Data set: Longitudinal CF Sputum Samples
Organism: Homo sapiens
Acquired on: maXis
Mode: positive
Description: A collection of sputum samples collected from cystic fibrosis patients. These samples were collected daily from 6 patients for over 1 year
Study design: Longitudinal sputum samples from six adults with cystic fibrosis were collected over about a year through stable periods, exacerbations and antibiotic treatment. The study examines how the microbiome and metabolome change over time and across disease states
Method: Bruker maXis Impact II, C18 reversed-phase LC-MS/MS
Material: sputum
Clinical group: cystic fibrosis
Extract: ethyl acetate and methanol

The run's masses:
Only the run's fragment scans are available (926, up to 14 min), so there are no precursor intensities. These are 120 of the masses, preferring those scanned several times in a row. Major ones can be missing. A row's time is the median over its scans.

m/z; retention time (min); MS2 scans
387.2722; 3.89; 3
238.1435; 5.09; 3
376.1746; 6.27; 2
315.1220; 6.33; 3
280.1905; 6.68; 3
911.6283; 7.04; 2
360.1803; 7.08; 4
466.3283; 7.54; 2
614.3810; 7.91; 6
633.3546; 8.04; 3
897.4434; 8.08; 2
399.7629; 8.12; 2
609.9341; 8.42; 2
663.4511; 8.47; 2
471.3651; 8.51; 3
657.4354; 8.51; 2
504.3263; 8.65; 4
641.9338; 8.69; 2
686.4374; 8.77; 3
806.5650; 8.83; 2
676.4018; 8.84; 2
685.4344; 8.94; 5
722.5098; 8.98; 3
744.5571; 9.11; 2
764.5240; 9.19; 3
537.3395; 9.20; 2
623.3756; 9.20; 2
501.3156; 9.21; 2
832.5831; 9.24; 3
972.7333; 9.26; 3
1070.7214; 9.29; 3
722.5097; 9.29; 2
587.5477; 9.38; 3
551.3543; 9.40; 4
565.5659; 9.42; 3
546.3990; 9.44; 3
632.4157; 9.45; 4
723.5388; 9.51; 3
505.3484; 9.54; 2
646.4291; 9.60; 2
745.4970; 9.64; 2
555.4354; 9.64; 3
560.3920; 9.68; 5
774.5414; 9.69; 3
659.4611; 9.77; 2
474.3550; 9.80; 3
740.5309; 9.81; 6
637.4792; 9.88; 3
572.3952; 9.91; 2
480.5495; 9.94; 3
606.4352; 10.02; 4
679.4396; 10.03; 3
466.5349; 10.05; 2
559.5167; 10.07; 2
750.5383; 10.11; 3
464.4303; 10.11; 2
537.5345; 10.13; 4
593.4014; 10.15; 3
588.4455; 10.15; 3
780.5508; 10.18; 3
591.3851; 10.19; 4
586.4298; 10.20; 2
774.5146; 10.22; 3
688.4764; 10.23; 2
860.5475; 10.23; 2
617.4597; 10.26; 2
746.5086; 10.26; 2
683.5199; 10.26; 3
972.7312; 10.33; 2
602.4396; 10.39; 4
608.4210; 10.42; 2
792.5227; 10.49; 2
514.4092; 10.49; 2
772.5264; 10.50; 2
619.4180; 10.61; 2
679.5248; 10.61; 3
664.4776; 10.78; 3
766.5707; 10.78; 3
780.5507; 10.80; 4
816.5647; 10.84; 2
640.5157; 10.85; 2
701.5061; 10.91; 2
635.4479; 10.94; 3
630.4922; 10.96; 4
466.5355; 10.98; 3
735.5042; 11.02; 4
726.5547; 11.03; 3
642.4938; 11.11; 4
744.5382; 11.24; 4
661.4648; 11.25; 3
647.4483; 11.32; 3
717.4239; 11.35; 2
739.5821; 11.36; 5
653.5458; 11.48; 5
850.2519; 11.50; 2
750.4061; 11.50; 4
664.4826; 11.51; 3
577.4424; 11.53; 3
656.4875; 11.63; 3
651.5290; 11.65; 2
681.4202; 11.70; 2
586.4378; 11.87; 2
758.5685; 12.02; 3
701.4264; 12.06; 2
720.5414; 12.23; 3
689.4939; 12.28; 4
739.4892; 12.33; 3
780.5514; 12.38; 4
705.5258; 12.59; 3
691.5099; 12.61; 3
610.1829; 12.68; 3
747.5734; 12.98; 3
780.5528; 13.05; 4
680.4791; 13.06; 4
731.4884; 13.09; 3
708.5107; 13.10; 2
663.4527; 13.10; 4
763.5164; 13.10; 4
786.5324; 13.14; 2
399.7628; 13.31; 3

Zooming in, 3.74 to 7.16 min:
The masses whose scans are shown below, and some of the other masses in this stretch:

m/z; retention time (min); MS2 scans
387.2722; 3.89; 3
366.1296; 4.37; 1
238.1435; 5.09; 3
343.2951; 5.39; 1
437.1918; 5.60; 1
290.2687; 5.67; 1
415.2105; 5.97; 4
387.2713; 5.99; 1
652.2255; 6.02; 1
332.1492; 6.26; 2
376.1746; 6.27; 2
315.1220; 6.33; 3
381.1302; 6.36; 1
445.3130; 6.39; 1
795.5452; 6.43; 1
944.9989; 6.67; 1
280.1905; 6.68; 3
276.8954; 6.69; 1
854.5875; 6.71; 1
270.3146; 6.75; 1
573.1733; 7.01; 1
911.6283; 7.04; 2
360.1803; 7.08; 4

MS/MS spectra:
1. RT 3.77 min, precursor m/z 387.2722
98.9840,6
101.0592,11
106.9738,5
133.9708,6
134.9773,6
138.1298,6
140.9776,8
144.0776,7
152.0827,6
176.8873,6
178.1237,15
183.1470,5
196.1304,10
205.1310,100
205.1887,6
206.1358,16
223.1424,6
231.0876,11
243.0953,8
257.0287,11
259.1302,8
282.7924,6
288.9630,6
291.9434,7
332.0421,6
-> Ion formula C20H36N4NaO2+; adduct and structure open. This scan alone may not settle the call.
Assigned peaks: 101.0592 C5H9O2+ | 178.1237 C11H16NO+ | 183.1470 C8H20N2NaO+ | 196.1304 C9H19NNaO2+ | 205.1310 C10H18N2NaO+ | 205.1887 C10H25N2O2+

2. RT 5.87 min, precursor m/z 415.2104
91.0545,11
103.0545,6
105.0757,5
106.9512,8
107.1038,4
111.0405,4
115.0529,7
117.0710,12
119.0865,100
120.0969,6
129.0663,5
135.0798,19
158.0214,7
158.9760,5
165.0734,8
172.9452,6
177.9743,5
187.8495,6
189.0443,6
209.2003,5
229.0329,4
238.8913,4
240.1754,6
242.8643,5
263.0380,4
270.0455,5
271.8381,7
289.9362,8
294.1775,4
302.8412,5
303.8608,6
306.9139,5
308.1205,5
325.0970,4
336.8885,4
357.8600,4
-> Ion formula probably C24H31O6+.
Assigned peaks: 91.0545 C7H7+ | 103.0545 C8H7+ | 115.0529 C9H7+ | 117.0710 C9H9+ | 119.0865 C9H11+ | 135.0798 C9H11O+
Possible structures (probability): Dimethyldibenzylidene sorbitol, Cc1ccc(C2OC3COC(c4ccc(C)c(C)c4)OC3C(C(O)CO)O2)cc1C as [M+H]+ (0.18) | CCc1ccc(C2OC3COC(c4ccc(CC)cc4)OC3C(C(O)CO)O2)cc1 as [M+H]+ (0.08) | Schizandrin, COc1cc2c(c(OC)c1OC)-c1c(cc(OC)c(OC)c1OC)CC(C)(O)C(C)C2 as [M+H-H2O]+ (0.03) | something else (0.71)

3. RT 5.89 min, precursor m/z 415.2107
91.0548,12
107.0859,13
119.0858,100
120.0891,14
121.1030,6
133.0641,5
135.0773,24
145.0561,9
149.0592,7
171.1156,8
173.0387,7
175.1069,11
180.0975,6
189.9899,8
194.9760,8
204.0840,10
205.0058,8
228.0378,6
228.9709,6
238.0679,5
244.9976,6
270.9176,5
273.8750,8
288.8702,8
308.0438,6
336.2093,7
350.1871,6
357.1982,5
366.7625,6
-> Ion C24H31O6+, likely [M+H]+ of C24H30O6; structure open.
Assigned peaks: 91.0548 C7H7+ | 107.0859 C8H11+ | 119.0858 C9H11+ | 133.0641 C9H9O+ | 149.0592 C9H9O2+ | 171.1156 C13H15+

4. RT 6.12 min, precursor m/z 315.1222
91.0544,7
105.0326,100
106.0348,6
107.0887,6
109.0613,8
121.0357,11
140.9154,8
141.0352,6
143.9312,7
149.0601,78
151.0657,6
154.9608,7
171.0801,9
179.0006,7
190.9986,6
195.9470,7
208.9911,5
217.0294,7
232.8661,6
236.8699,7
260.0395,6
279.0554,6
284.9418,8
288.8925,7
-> Likely Diethylene glycol dibenzoate, O=C(OCCOCCOC(=O)c1ccccc1)c1ccccc1 (C18H18O5, [M+H]+). Likely class: Benzene and substituted derivatives.
Assigned peaks: 91.0544 C7H7+ | 105.0326 C7H5O+ benzoyl | 149.0601 C9H9O2+ (*CCOC(=O)c1ccccc1) | 171.0801 C12H11O+
Possible structures for C18H18O5 [M+H]+ (probability): Diethylene glycol dibenzoate, O=C(OCCOCCOC(=O)c1ccccc1)c1ccccc1 (0.81) | 2-[2-(2-benzoyloxyethoxy)ethyl]benzoic acid, O=C(OCCOCCc1ccccc1C(=O)O)c1ccccc1 (0.10) | something else (0.09)

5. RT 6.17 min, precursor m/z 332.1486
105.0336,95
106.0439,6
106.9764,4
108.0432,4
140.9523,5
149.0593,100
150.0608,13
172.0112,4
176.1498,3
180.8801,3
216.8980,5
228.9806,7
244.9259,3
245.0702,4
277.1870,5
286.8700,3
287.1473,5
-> Elutes with scan 4, and together they fit one molecule, C18H18O5, as [M+H]+ there and [M+NH4]+ here. Likely Diethylene glycol dibenzoate, O=C(OCCOCCOC(=O)c1ccccc1)c1ccccc1 (C18H18O5, [M+NH4]+). Likely class: Benzene and substituted derivatives. This scan alone may not settle the call.
Assigned peaks: 105.0336 C7H5O+ benzoyl | 149.0593 C9H9O2+ (*CCOC(=O)c1ccccc1)
Possible structures for C18H18O5 [M+NH4]+ (probability): Diethylene glycol dibenzoate, O=C(OCCOCCOC(=O)c1ccccc1)c1ccccc1 (0.85) | something else (0.15)

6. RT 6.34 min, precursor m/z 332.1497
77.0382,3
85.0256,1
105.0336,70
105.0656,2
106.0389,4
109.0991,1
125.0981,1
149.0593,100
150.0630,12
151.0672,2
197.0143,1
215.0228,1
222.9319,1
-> This mass peaks at the same time as that of scan 4, and together they fit one molecule, C18H18O5, as [M+H]+ there and [M+NH4]+ here. [M+NH4]+ of C18H18O5: Diethylene glycol dibenzoate, O=C(OCCOCCOC(=O)c1ccccc1)c1ccccc1. Likely class: Benzene and substituted derivatives.
Assigned peaks: 105.0336 C7H5O+ benzoyl | 149.0593 C9H9O2+ (*CCOC(=O)c1ccccc1)
Possible structures for C18H18O5 [M+NH4]+ (probability): Diethylene glycol dibenzoate, O=C(OCCOCCOC(=O)c1ccccc1)c1ccccc1 (0.96) | something else (0.04)

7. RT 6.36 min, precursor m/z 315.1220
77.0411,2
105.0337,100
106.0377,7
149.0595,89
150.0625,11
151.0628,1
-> Likely Diethylene glycol dibenzoate, O=C(OCCOCCOC(=O)c1ccccc1)c1ccccc1 (C18H18O5, [M+H]+).
Assigned peaks: 105.0337 C7H5O+ benzoyl | 149.0595 C9H9O2+ (*CCOC(=O)c1ccccc1)
Possible structures for C18H18O5 [M+H]+ (probability): Diethylene glycol dibenzoate, O=C(OCCOCCOC(=O)c1ccccc1)c1ccccc1 (0.83) | something else (0.17)

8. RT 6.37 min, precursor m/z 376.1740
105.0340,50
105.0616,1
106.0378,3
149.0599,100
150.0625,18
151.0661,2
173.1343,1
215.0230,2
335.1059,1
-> [M+NH4]+ of C20H22O6: Triethylene glycol dibenzoate, O=C(OCCOCCOCCOC(=O)c1ccccc1)c1ccccc1.
Assigned peaks: 105.0340 C7H5O+ benzoyl | 149.0599 C9H9O2+ (*CCOC(=O)c1ccccc1)
Possible structures for C20H22O6 [M+NH4]+ (probability): Triethylene glycol dibenzoate, O=C(OCCOCCOCCOC(=O)c1ccccc1)c1ccccc1 (0.97) | something else (0.03)

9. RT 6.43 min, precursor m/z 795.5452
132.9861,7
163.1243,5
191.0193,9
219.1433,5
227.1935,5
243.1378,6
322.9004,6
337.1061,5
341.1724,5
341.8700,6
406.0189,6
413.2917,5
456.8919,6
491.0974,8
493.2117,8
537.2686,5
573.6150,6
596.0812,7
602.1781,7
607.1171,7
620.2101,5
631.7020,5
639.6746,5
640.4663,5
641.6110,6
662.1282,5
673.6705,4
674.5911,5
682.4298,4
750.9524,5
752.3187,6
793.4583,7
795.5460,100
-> Ion formula C39H80NaO14+; adduct and structure open. This ion alone may not settle the call.

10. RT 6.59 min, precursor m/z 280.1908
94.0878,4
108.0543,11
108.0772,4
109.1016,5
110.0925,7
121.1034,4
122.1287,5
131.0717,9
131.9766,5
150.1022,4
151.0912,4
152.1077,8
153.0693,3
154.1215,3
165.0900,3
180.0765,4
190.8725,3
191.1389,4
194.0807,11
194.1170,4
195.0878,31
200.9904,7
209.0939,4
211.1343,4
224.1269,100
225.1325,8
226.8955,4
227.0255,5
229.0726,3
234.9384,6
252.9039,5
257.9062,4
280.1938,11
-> Ion C16H26NO3+, likely [M+H]+ of C16H25NO3; structure open.
Assigned peaks: 109.1016 C8H13+ | 152.1077 C9H14NO+ | 194.0807 C10H12NO3+ loss of C6H14 | 194.1170 C11H16NO2+ loss of C5H10O | 224.1269 C12H18NO3+ loss of C4H8
Possible structures for C16H25NO3 [M+H]+ (probability): Axomadol, COc1cccc(C2(O)CC(O)CCC2CN(C)C)c1 (0.14) | something else (0.86)

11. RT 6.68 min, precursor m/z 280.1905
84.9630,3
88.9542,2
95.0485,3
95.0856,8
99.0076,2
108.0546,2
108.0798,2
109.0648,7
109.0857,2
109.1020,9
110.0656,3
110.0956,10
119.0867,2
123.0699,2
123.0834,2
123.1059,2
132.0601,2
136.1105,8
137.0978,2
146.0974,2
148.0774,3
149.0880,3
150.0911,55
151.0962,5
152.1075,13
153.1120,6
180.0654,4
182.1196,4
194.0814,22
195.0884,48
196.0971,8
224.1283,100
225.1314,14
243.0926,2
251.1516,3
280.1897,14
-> Ion C16H26NO3+, likely [M+H]+ of C16H25NO3; structure open.
Assigned peaks: 95.0856 C7H11+ | 109.0648 C7H9O+ | 109.1020 C8H13+ | 110.0956 C7H12N+ | 136.1105 C9H14N+ | 150.0911 C9H12NO+ | 152.1075 C9H14NO+ | 194.0814 C10H12NO3+ loss of C6H14 | 196.0971 C10H14NO3+ loss of C6H12 | 224.1283 C12H18NO3+ loss of C4H8 | 280.1897 C16H26NO3+ precursor

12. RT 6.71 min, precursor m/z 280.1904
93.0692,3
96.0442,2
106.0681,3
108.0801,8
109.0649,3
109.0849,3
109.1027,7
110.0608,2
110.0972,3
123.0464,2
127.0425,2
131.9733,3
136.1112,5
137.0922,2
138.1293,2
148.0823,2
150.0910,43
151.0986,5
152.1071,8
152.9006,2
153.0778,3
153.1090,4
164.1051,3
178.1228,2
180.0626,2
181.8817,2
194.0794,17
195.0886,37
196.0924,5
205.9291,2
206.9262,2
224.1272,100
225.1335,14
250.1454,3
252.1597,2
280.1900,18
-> Ion C16H26NO3+, likely [M+H]+ of C16H25NO3; structure open.
Assigned peaks: 108.0801 C7H10N+ | 136.1112 C9H14N+ | 150.0910 C9H12NO+ | 152.1071 C9H14NO+ | 194.0794 C10H12NO3+ loss of C6H14 | 224.1272 C12H18NO3+ loss of C4H8 | 280.1900 C16H26NO3+ precursor

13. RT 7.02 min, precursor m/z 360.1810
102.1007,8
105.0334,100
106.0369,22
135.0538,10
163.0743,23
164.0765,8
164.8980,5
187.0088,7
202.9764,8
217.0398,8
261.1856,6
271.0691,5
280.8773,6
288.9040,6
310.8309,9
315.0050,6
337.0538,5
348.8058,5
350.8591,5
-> Ion formula probably C20H26NO5+.
Assigned peaks: 105.0334 C7H5O+ | 163.0743 C10H11O2+ | 261.1856 C17H25O2+ loss of C3HNO3

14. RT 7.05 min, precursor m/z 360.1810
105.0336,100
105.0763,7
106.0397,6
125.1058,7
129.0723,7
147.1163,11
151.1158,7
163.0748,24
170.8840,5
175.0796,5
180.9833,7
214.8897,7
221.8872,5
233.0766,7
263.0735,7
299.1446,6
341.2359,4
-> Ion formula probably C20H26NO5+. This ion alone may not settle the call.
Assigned peaks: 105.0336 C7H5O+ | 147.1163 C11H15+ | 163.0748 C10H11O2+

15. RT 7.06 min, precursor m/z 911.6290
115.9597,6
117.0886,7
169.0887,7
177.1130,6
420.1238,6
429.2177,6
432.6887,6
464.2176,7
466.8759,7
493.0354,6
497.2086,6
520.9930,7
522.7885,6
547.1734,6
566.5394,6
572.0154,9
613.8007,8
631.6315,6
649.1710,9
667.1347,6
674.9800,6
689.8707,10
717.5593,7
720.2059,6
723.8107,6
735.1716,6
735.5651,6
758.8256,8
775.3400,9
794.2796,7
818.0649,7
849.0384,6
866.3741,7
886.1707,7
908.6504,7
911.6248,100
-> Ion formula probably C45H92NaO16+. This ion alone may not settle the call.

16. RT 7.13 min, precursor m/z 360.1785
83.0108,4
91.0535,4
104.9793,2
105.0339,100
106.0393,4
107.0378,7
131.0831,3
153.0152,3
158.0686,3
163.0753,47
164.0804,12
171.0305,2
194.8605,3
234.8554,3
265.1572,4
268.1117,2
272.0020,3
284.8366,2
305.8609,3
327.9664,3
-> Ion formula probably C20H26NO5+. This ion alone may not settle the call.
Assigned peaks: 91.0535 C7H7+ | 105.0339 C7H5O+ | 163.0753 C10H11O2+

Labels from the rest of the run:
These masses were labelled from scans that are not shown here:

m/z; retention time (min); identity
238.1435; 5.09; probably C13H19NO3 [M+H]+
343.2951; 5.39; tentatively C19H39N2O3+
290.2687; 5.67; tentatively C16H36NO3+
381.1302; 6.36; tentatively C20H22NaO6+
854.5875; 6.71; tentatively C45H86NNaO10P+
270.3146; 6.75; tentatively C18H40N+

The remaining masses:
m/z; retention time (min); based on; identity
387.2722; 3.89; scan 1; probably C20H36N4NaO2+
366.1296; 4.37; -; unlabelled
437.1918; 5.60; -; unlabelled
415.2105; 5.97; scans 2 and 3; probably C24H30O6 [M+H]+
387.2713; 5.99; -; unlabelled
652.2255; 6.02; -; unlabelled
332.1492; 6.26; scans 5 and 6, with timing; probably [M+NH4]+ of the molecule that gives 315.1220 (likely Diethylene glycol dibenzoate), usually a lab contaminant
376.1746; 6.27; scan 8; Triethylene glycol dibenzoate, C20H22O6 [M+NH4]+, usually a lab contaminant
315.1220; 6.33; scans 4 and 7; likely Diethylene glycol dibenzoate, C18H18O5 [M+H]+, usually a lab contaminant
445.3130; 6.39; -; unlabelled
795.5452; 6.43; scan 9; probably C39H80NaO14+
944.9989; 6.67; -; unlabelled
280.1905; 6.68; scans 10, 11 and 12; probably C16H25NO3 [M+H]+
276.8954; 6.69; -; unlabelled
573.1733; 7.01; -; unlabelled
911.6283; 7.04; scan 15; tentatively C45H92NaO16+
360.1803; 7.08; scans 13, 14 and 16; tentatively C20H26NO5+

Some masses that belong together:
- At 6.33 min, 2 masses probably come from one molecule, likely Diethylene glycol dibenzoate (C18H18O5), usually a lab contaminant: 315.1220 [M+H]+ and 332.1492 [M+NH4]+.